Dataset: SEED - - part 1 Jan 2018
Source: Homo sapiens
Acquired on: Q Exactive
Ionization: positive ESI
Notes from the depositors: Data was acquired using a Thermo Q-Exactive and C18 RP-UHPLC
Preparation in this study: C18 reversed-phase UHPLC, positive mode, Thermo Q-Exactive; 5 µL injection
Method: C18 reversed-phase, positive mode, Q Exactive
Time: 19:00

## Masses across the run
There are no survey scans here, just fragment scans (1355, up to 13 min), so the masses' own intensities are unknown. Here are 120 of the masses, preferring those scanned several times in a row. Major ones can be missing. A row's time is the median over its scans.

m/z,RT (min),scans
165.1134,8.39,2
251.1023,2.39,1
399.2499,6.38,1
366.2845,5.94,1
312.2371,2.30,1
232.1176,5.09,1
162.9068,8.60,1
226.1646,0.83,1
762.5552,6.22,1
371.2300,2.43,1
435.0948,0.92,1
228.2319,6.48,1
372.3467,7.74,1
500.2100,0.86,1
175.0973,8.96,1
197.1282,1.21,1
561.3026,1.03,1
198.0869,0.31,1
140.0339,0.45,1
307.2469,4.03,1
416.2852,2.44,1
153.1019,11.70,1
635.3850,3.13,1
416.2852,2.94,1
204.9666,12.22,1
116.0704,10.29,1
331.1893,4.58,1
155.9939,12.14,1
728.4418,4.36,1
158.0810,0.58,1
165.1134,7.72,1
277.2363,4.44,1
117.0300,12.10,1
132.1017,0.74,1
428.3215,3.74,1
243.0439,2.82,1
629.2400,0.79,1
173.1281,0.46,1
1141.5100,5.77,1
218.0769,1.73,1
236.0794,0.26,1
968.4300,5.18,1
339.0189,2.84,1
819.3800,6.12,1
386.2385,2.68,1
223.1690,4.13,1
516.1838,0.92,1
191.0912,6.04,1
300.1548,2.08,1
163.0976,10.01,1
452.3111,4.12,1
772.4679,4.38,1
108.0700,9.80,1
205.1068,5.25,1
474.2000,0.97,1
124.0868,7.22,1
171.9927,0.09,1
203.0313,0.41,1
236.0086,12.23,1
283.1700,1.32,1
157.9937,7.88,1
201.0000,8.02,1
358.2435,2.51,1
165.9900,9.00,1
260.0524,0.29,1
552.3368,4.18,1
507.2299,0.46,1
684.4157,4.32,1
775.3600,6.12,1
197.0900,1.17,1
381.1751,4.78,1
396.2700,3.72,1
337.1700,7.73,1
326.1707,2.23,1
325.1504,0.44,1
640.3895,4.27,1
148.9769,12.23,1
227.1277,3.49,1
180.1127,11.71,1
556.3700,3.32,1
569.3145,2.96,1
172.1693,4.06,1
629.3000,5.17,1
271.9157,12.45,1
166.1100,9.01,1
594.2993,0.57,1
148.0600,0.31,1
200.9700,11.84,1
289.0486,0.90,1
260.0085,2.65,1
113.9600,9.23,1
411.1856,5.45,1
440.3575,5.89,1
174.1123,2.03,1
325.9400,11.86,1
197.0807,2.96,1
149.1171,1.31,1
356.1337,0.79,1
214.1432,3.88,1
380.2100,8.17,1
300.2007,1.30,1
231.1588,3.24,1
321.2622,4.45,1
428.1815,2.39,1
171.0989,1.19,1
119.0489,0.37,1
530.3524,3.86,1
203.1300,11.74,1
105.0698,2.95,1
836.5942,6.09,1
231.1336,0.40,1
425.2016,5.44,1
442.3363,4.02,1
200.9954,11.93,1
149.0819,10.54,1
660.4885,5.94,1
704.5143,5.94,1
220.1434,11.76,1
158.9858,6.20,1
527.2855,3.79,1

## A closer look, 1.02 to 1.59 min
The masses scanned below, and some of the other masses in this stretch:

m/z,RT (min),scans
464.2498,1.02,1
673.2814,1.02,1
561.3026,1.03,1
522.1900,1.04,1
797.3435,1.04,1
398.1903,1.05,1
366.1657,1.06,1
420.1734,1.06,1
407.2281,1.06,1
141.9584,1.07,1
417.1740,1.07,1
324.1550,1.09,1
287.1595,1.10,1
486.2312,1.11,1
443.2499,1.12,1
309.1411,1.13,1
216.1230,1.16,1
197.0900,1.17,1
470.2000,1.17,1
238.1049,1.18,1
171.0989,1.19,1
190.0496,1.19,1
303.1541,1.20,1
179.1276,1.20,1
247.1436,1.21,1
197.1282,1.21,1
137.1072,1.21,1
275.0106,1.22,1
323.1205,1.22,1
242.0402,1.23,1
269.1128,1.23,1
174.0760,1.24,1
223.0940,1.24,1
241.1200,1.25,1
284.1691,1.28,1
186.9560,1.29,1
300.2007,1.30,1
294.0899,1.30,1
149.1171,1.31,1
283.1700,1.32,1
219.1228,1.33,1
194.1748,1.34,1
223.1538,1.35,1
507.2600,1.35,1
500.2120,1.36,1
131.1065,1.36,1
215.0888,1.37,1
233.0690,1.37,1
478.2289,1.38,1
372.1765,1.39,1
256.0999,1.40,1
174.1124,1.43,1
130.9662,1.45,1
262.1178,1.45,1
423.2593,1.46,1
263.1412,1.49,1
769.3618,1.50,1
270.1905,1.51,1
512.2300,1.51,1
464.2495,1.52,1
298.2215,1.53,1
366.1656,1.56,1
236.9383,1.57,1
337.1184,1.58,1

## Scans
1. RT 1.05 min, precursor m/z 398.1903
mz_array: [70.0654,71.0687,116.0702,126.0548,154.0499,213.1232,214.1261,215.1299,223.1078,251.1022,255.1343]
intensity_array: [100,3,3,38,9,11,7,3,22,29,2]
Low-mass fragments fit 154.0499 C7H8NO3+, 126.0548 C6H8NO2+, 70.0654 C4H8N+. Formula candidates: C18H28N3O7+, score 0.10. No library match.

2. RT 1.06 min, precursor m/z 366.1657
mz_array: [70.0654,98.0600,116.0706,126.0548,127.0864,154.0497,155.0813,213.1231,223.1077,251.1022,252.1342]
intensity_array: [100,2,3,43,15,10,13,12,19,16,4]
Likely formula C17H23N3O6 ([M+H]+, ion C17H24N3O6+).
Peak assignments: 251.1022: C12H15N2O4+ | 223.1077: C11H15N2O3+ | 213.1231: C10H17N2O3+ | 155.0813: C7H11N2O2+ | 154.0497: C7H8NO3+ | 127.0864: C6H11N2O+ | 126.0548: C6H8NO2+ | 70.0654: C4H8N+

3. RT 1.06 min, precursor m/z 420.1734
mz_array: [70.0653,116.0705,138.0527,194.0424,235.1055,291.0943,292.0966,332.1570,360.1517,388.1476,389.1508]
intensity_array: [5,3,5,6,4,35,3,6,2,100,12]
Precursor loses CH4O to 388.1476. Low-mass fragments fit 70.0653 C4H8N+. No formula scored well. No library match.

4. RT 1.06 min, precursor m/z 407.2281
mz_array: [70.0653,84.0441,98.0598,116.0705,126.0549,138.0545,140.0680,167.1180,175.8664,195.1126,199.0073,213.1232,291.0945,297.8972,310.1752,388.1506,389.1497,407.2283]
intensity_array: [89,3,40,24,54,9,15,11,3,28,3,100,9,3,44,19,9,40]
Likely formula C20H30N4O5 ([M+H]+, ion C20H31N4O5+).
Chance of each structure for C20H30N4O5 [M+H]+: O=C(O)C1CCCN1C(=O)C1CCCN1C(=O)C1CCCN1C(=O)C1CCCN1 (in silico) (0.22) | O=C(OC(=O)C1CCCN1C(=O)C1CCCN1)C1CCCN1C(=O)C1CCCN1 (0.03) | not listed (0.75)
Peak assignments: 407.2283: C20H31N4O5+ precursor | 310.1752: C15H24N3O4+ (loss of C5H7NO) | 213.1232: C10H17N2O3+ | 195.1126: C10H15N2O2+ | 167.1180: C9H15N2O+ | 138.0545: C7H8NO2+ | 126.0549: C6H8NO2+ | 116.0705: C5H10NO2+ | 98.0598: C5H8NO+ | 70.0653: C4H8N+

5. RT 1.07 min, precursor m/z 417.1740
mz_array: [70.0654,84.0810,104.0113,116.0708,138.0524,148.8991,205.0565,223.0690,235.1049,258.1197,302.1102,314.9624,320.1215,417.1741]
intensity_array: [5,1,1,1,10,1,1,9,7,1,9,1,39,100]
Likely formula C18H26N4O6 ([M+Na]+, ion C18H26N4NaO6+). Class: Polypeptides.
Chance of each structure for C18H26N4O6 [M+Na]+: CC(NC(=O)C1CCC(=O)N1)C(=O)N1CCCC1C(=O)N1CCCC1C(=O)O (in silico) (0.20) | not listed (0.80)
Peak assignments: 417.1741: C18H26N4NaO6+ precursor | 320.1215: C13H19N3NaO5+ (loss of C5H7NO) | 302.1102: C13H17N3NaO4+ | 235.1049: C10H16N2NaO3+ | 223.0690: C8H12N2NaO4+ | 138.0524: C5H9NNaO2+ | 70.0654: C4H8N+

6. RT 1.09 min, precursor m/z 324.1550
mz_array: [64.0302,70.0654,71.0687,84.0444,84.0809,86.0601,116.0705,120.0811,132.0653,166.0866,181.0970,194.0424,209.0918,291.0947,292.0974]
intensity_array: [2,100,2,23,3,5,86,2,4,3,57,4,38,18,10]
Likely formula C15H21N3O5 ([M+H]+, ion C15H22N3O5+).
Chance of each structure: O=C1CCC(C(=O)N2CCCC2C(=O)N2CCCC2C(=O)O)N1 as [M+H]+ (in silico) (0.23) | Glu-Pro-Pro, NC(CCC(=O)O)C(=O)N1CCCC1C(=O)N1CCCC1C(=O)O as [M+H-H2O]+ (0.05) | not listed (0.72)
Peak assignments: 209.0918: C10H13N2O3+ | 181.0970: C9H13N2O2+ | 132.0653: C5H10NO3+ | 116.0705: C5H10NO2+ | 86.0601: C4H8NO+ | 84.0444: C4H6NO+ | 70.0654: C4H8N+

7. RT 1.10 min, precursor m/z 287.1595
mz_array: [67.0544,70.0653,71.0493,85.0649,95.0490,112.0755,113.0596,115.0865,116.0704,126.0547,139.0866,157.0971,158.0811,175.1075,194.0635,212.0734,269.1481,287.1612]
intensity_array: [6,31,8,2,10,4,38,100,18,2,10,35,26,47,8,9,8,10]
Likely formula C13H22N2O5 ([M+H]+, ion C13H23N2O5+).
Chance of each structure for C13H22N2O5 [M+H]+: CC(=O)NC(CCCNC(=O)C=C(C)CCO)C(=O)O (in silico) (0.16) | CC(=O)CCCC(=O)NCCCC(NC(C)=O)C(=O)O (in silico) (0.03) | not listed (0.81)
Peak assignments: 287.1612: C13H23N2O5+ precursor | 269.1481: C13H21N2O4+ (loss of H2O) | 175.1075: C7H15N2O3+ | 158.0811: C7H12NO3+ | 157.0971: C7H13N2O2+ | 139.0866: C7H11N2O+ | 116.0704: C5H10NO2+ | 115.0865: C5H11N2O+ | 113.0596: C6H9O2+ | 112.0755: C6H10NO+ | 95.0490: C6H7O+ | 71.0493: C4H7O+ | 70.0653: C4H8N+ | 67.0544: C5H7+

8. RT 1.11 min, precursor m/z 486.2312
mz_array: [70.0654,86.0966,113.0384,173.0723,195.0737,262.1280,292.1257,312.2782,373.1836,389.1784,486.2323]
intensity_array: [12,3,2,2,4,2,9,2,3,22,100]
Tentative composition C22H33N5NaO6+.
Chance of each structure for C22H33N5O6 [M+Na]+: O=C(O)CNC(=O)C1CCCN1C(=O)C1CCCN1C(=O)C1CCCN1C(=O)C1CCCN1 (0.17) | not listed (0.83)
Peak assignments: 486.2323: C22H33N5NaO6+ precursor | 389.1784: C17H26N4NaO5+ (loss of C5H7NO) | 373.1836: C17H26N4NaO4+ | 195.0737: C7H12N2NaO3+ | 113.0384: C9H5+ | 86.0966: C5H12N+ | 70.0654: C4H8N+

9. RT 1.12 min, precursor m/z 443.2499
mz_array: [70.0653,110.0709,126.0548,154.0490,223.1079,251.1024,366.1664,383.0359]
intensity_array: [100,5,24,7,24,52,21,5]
Low-mass fragments fit 126.0548 C6H8NO2+, 70.0653 C4H8N+. Formula candidates: C20H35N4O7+, score 0.20. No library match.

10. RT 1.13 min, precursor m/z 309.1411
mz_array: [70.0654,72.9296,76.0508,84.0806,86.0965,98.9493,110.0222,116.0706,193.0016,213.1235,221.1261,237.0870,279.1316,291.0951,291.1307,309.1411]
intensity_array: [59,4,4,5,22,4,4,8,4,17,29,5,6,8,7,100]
Appears at about the same time as scan 7, and the two masses fit one molecule, C13H22N2O5, as [M+H]+ there and [M+Na]+ here. The ion is then C13H22N2NaO5+.
Peak assignments: 309.1411: C13H22N2NaO5+ precursor | 291.1307: C13H20N2NaO4+ (loss of H2O) | 279.1316: C12H20N2NaO4+ (loss of CH2O) | 221.1261: C10H18N2NaO2+ (loss of C3H4O3) | 213.1235: C10H17N2O3+ (loss of C3H5NaO2) | 116.0706: C5H10NO2+ | 86.0965: C5H12N+ | 84.0806: C5H10N+ | 70.0654: C4H8N+

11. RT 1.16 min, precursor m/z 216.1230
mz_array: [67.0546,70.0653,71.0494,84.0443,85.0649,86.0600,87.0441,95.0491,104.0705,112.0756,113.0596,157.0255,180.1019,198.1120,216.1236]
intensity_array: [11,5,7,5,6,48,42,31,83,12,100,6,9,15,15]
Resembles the [M+H]+ spectrum of Hopantenic acid (CC(C)(CO)C(O)C(=O)NCCCC(=O)O, m/z 234.1336); the precursor differs by -H2O. Ion formula C10H18NO4+. The formula is firmer than the structure.
Peak assignments: 216.1236: C10H18NO4+ precursor | 198.1120: C10H16NO3+ (loss of H2O) | 180.1019: C10H14NO2+ (loss of 2 H2O) | 113.0596: C6H9O2+ | 112.0756: C6H10NO+ | 104.0705: C4H10NO2+ | 95.0491: C6H7O+ | 87.0441: C4H7O2+ | 86.0600: C4H8NO+ | 85.0649: C5H9O+ | 84.0443: C4H6NO+ | 67.0546: C5H7+

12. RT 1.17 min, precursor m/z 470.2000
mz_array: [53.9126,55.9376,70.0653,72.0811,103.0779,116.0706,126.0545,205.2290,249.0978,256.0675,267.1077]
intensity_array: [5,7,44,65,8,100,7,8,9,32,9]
Low-mass fragments fit 116.0706 C5H10NO2+, 72.0811 C4H10N+, 70.0653 C4H8N+. No formula scored well. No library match.

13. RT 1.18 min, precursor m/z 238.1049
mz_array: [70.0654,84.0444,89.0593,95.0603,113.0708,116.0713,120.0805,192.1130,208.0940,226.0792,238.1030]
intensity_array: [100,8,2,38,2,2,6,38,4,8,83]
Low-mass fragments fit 95.0603 C5H7N2+, 84.0444 C4H6NO+, 70.0654 C4H8N+. No formula scored well. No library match.

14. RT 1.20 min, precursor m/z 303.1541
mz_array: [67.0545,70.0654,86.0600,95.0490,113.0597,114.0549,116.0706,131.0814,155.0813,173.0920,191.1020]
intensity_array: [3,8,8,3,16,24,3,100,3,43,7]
[M+H]+ of C13H22N2O6; best candidate, uncertain: CC(=O)NC(CCCN(O)C(=O)C=C(C)CCO)C(=O)O.
Chance of each structure for C13H22N2O6 [M+H]+: CC(=O)NC(CCCN(O)C(=O)C=C(C)CCO)C(=O)O (0.68) | not listed (0.32)
Peak assignments: 191.1020: C7H15N2O4+ | 173.0920: C7H13N2O3+ | 131.0814: C5H11N2O2+ | 114.0549: C5H8NO2+ | 113.0597: C6H9O2+ | 86.0600: C4H8NO+ | 70.0654: C4H8N+

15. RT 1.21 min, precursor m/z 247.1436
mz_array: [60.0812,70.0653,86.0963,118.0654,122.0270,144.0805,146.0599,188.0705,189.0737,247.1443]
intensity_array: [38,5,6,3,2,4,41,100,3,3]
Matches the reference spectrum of Hypaphorine. Formula C14H18N2O2, ion [M+H]+, structure c1cccc2c(CC(C(=O)[O-])[N+](C)(C)C)c[nH]c12. Belongs to Carboxylic acids and derivatives.
Peak assignments: 247.1443: C14H19N2O2+ precursor | 188.0705: C11H10NO2+ (loss of C3H9N) | 146.0599: C9H8NO+ | 144.0805: C10H10N+ | 118.0654: C8H8N+ (*c1c[nH]c2ccccc12) | 60.0812: C3H10N+ protonated trimethylamine

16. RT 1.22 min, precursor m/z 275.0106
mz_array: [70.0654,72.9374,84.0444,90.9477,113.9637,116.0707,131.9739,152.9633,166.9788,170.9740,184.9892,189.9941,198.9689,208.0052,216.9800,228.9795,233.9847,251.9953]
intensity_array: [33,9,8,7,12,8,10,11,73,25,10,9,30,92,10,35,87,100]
Reads as inorganic or metal-containing ion.

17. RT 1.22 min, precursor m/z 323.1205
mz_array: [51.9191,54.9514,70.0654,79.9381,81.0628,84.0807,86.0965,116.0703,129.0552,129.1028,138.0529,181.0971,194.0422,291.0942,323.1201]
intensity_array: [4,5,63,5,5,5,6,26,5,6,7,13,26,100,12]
Precursor loses CH4O to 291.0942. Low-mass fragments fit 129.1028 C6H13N2O+, 116.0703 C5H10NO2+, 86.0965 C5H12N+, 84.0807 C5H10N+, 70.0654 C4H8N+. Formula candidates: C13H20N2NaO6+, score 0.18. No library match.

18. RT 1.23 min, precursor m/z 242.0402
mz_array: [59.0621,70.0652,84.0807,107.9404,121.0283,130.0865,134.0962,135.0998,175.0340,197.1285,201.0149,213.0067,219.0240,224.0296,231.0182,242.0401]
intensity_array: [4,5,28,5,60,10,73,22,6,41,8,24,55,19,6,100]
Precursor loses H2O to 224.0296. No formula scored well. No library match.

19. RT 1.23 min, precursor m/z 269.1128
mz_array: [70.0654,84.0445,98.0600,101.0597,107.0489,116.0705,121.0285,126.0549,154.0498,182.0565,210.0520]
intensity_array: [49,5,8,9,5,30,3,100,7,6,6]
Likely formula C12H16N2O5 ([M+H]+, ion C12H17N2O5+). Class: Carboxylic acids and derivatives.
Peak assignments: 154.0498: C7H8NO3+ | 126.0549: C6H8NO2+ | 116.0705: C5H10NO2+ | 107.0489: C7H7O+ | 101.0597: C5H9O2+ | 98.0600: C5H8NO+ | 84.0445: C4H6NO+ | 70.0654: C4H8N+

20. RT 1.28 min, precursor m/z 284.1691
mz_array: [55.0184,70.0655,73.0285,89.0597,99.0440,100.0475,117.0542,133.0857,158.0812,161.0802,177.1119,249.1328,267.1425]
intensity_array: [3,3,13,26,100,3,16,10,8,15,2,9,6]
Likely formula C11H22O7 ([M+NH4]+, ion C11H26NO7+).
Chance of each structure for C11H22O7 [M+NH4]+: O=C(O)CCOCCOCCOCCOCCO (in silico) (0.10) | O=C(CCOCCOCCOCCO)OCCO (in silico) (0.05) | not listed (0.85)
Peak assignments: 267.1425: C11H23O7+ (loss of NH3) | 249.1328: C11H21O6+ (loss of H2O + NH3) | 133.0857: C6H13O3+ | 117.0542: C5H9O3+ | 99.0440: C5H7O2+ | 89.0597: C4H9O2+ | 73.0285: C3H5O2+

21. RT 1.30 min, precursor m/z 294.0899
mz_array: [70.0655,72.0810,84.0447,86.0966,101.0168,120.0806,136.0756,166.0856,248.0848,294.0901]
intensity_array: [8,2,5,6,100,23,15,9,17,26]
Likely formula C13H15N3O3S ([M+H]+, ion C13H16N3O3S+).
Chance of each structure for C13H15N3O3S [M+H]+: NC1=NC(C(=O)NC(Cc2ccccc2)C(=O)O)CS1 (in silico) (0.21) | not listed (0.79)
Peak assignments: 294.0901: C13H16N3O3S+ precursor | 248.0848: C12H14N3OS+ (loss of CH2O2) | 166.0856: C9H12NO2+ | 136.0756: C8H10NO+ | 120.0806: C8H10N+ | 101.0168: C3H5N2S+ | 86.0966: C5H12N+ | 84.0447: C4H6NO+ | 70.0655: C4H8N+

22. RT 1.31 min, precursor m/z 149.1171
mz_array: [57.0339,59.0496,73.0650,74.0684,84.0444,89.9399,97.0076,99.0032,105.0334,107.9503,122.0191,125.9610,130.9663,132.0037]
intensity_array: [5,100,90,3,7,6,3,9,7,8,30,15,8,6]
Likely formula C7H16O3 ([M+H]+, ion C7H17O3+). Class: Organooxygen compounds.
Peak assignments: 73.0650: C4H9O+ (loss of C3H8O2) | 59.0496: C3H7O+ (loss of C4H10O2) | 57.0339: C3H5O+

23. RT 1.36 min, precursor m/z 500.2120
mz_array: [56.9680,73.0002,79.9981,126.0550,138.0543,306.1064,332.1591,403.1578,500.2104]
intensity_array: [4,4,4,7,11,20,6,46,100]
Likely formula C22H31N5O7 ([M+Na]+, ion C22H31N5NaO7+).
Peak assignments: 500.2104: C22H31N5NaO7+ precursor | 403.1578: C17H24N4NaO6+ (loss of C5H7NO) | 306.1064: C12H17N3NaO5+ | 138.0543: C7H8NO2+ | 126.0550: C6H8NO2+

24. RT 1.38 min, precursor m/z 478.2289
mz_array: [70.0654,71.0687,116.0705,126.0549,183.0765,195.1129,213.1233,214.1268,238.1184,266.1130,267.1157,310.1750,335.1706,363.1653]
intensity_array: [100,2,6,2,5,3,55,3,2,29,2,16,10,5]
Comes out with scan 23, and the two masses fit one molecule, C22H31N5O7, as [M+Na]+ there and [M+H]+ here. The ion is then C22H32N5O7+.
Chance of each structure for C22H31N5O7 [M+H]+: O=C1CCC(C(=O)NCC(=O)N2CCCC2C(=O)N2CCCC2C(=O)N2CCCC2C(=O)O)N1 (in silico) (0.20) | not listed (0.80)
Peak assignments: 363.1653: C17H23N4O5+ | 335.1706: C16H23N4O4+ | 310.1750: C15H24N3O4+ | 266.1130: C12H16N3O4+ | 213.1233: C10H17N2O3+ | 183.0765: C8H11N2O3+ | 116.0705: C5H10NO2+ | 70.0654: C4H8N+

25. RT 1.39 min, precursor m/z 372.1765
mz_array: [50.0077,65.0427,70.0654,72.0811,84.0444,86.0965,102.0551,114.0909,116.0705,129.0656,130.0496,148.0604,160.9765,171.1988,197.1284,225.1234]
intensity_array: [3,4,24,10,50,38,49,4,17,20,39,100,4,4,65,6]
Likely formula C16H25N3O7 ([M+H]+, ion C16H26N3O7+). Class: Polypeptides.
Chance of each structure: CC(C)CC(NC(=O)C1CCC(=O)N1)C(=O)NC(CCC(=O)O)C(=O)O as [M+H]+ (in silico) (0.15) | Glu-Leu-Glu, CC(C)CC(NC(=O)C(N)CCC(=O)O)C(=O)NC(CCC(=O)O)C(=O)O as [M+H-H2O]+ (0.10) | not listed (0.75)
Peak assignments: 225.1234: C11H17N2O3+ | 197.1284: C10H17N2O2+ | 148.0604: C5H10NO4+ | 130.0496: C5H8NO3+ | 129.0656: C5H9N2O2+ | 116.0705: C5H10NO2+ | 114.0909: C6H12NO+ | 102.0551: C4H8NO2+ | 86.0965: C5H12N+ | 84.0444: C4H6NO+ | 72.0811: C4H10N+ | 70.0654: C4H8N+

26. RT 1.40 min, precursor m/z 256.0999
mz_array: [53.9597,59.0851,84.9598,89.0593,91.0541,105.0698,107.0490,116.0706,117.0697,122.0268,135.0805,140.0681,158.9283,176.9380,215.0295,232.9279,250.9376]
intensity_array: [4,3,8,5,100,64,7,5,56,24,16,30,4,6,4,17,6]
Likely formula C12H17NO3S ([M+H]+, ion C12H18NO3S+).
Chance of each structure for C12H17NO3S [M+H]+: NC(CSC(CCO)c1ccccc1)C(=O)O (in silico) (0.16) | not listed (0.84)
Peak assignments: 135.0805: C9H11O+ | 122.0268: C3H8NO2S+ | 117.0697: C9H9+ | 116.0706: C5H10NO2+ | 107.0490: C7H7O+ | 105.0698: C8H9+ | 91.0541: C7H7+

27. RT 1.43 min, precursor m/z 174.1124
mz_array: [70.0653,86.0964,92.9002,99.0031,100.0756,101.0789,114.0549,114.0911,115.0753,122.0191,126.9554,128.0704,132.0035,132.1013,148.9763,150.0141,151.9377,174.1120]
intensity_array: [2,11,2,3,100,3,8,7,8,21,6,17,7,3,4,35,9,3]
Likely formula C8H15NO3 ([M+H]+, ion C8H16NO3+).
Peak assignments: 174.1120: C8H16NO3+ precursor | 128.0704: C6H10NO2+ (loss of C2H6O) | 115.0753: C6H11O2+ (loss of C2H5NO) | 114.0911: C6H12NO+ (loss of C2H4O2) | 114.0549: C5H8NO2+ (loss of C3H8O) | 100.0756: C5H10NO+ (loss of C3H6O2) | 86.0964: C5H12N+ (loss of C3H4O3)

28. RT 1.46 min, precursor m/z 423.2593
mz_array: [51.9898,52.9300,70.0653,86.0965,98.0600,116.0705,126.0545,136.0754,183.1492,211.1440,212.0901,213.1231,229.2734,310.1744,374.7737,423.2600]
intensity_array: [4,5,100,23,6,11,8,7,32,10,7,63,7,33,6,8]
Likely formula C21H34N4O5 ([M+H]+, ion C21H35N4O5+). Class: Polypeptides.
Chance of each structure for C21H34N4O5 [M+H]+: CC(C)CC(N)C(=O)N1CCCC1C(=O)N1CCCC1C(=O)N1CCCC1C(=O)O (in silico) (0.12) | CCC(C)C(N)C(=O)N1CCCC1C(=O)N1CCCC1C(=O)N1CCCC1C(=O)O (in silico) (0.09) | not listed (0.79)
Peak assignments: 423.2600: C21H35N4O5+ precursor | 310.1744: C15H24N3O4+ | 213.1231: C10H17N2O3+ | 211.1440: C11H19N2O2+ | 183.1492: C10H19N2O+ | 136.0754: C8H10NO+ | 126.0545: C6H8NO2+ | 116.0705: C5H10NO2+ | 98.0600: C5H8NO+ | 86.0965: C5H12N+ | 70.0653: C4H8N+

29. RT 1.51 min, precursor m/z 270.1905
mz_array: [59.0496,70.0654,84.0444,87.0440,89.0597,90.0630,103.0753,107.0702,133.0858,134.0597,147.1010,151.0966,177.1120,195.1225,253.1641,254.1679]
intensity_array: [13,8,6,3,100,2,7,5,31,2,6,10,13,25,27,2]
Likely formula C11H24O6 ([M+NH4]+, ion C11H28NO6+).
Chance of each structure for C11H24O6 [M+NH4]+: CC(CO)OCCOCCOCCOCCO (in silico) (0.10) | CC(O)COCCOCCOCCOCCO (0.10) | 2,5,8,11,14-Pentaoxahexadecan-16-ol, COCCOCCOCCOCCOCCO (0.07) | not listed (0.73)
Peak assignments: 253.1641: C11H25O6+ (loss of NH3) | 195.1225: C8H19O5+ (loss of C3H9NO) | 177.1120: C8H17O4+ | 151.0966: C6H15O4+ | 147.1010: C7H15O3+ | 133.0858: C6H13O3+ | 107.0702: C4H11O3+ | 103.0753: C5H11O2+ | 89.0597: C4H9O2+ | 59.0496: C3H7O+

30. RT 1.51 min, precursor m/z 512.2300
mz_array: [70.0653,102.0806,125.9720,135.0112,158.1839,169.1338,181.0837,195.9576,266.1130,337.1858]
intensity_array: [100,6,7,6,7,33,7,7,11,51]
Low-mass fragments fit 169.1338 C9H17N2O+, 70.0653 C4H8N+. No formula scored well. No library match.

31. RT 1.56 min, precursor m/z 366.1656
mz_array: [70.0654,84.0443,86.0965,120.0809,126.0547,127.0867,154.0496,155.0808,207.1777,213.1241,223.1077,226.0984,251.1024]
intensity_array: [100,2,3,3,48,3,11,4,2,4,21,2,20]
Likely formula C17H23N3O6 ([M+H]+, ion C17H24N3O6+).
Peak assignments: 251.1024: C12H15N2O4+ | 223.1077: C11H15N2O3+ | 154.0496: C7H8NO3+ | 126.0547: C6H8NO2+ | 70.0654: C4H8N+

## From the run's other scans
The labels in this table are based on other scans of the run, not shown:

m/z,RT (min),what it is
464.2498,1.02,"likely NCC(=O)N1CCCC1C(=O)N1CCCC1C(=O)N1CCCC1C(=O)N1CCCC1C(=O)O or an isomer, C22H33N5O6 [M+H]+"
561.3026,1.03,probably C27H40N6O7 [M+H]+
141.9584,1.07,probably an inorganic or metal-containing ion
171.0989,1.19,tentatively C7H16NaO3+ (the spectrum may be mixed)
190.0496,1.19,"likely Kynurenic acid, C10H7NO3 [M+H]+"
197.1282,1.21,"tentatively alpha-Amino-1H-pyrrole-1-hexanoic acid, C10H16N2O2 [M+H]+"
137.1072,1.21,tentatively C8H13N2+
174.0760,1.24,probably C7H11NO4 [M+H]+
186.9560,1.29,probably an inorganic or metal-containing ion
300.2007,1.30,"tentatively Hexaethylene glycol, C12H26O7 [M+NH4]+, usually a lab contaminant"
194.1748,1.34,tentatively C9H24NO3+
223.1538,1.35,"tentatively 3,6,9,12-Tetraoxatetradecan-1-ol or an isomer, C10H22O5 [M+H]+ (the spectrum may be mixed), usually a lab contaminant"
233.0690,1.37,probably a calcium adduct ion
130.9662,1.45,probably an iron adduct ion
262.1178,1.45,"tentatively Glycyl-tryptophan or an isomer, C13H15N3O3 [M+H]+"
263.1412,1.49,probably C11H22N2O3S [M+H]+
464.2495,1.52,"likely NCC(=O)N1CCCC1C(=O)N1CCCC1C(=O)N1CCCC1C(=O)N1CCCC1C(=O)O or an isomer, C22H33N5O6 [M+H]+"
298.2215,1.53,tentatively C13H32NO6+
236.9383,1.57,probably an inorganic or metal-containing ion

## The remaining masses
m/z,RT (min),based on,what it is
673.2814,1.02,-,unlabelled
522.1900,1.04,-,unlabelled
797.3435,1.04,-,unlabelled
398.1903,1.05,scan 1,unlabelled
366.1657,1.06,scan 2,probably C17H23N3O6 [M+H]+
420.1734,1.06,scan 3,unlabelled
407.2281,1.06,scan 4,probably C20H30N4O5 [M+H]+
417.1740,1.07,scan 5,probably C18H26N4O6 [M+Na]+
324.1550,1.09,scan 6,probably C15H21N3O5 [M+H]+
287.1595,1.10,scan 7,probably C13H22N2O5 [M+H]+
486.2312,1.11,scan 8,tentatively C22H33N5NaO6+
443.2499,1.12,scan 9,unlabelled
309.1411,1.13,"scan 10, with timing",probably [M+Na]+ of the molecule that gives 287.1595 (C13H22N2O5)
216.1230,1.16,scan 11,C10H18NO4+
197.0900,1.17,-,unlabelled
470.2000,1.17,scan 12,unlabelled
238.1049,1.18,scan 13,unlabelled
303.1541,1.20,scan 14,"tentatively CC(=O)NC(CCCN(O)C(=O)C=C(C)CCO)C(=O)O, C13H22N2O6 [M+H]+"
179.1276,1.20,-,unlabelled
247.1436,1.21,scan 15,"putatively Hypaphorine, C14H18N2O2 [M+H]+"
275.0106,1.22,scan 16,probably an inorganic or metal-containing ion
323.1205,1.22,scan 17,unlabelled
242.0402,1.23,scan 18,unlabelled
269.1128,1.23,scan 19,probably C12H16N2O5 [M+H]+
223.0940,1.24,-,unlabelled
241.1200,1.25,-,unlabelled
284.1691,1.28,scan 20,probably C11H22O7 [M+NH4]+
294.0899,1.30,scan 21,probably C13H15N3O3S [M+H]+
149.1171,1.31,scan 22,probably C7H16O3 [M+H]+
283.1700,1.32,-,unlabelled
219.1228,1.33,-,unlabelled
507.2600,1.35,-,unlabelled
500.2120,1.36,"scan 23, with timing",probably [M+Na]+ of the molecule that gives 478.2289 (C22H31N5O7)
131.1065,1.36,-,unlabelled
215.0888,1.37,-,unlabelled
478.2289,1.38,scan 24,probably C22H31N5O7 [M+H]+
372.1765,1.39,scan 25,probably C16H25N3O7 [M+H]+
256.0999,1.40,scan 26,probably C12H17NO3S [M+H]+
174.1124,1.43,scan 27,probably C8H15NO3 [M+H]+
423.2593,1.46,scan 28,probably C21H34N4O5 [M+H]+
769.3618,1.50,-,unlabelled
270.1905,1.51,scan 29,probably C11H24O6 [M+NH4]+
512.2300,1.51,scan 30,unlabelled
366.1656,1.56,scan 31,probably C17H23N3O6 [M+H]+
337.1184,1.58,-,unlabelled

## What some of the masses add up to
- At 1.10 min, 2 masses probably come from one molecule, C13H22N2O5: 287.1595 [M+H]+ and 309.1411 [M+Na]+.
- At 1.38 min, 2 masses probably come from one molecule, C22H31N5O7: 478.2289 [M+H]+ and 500.2120 [M+Na]+.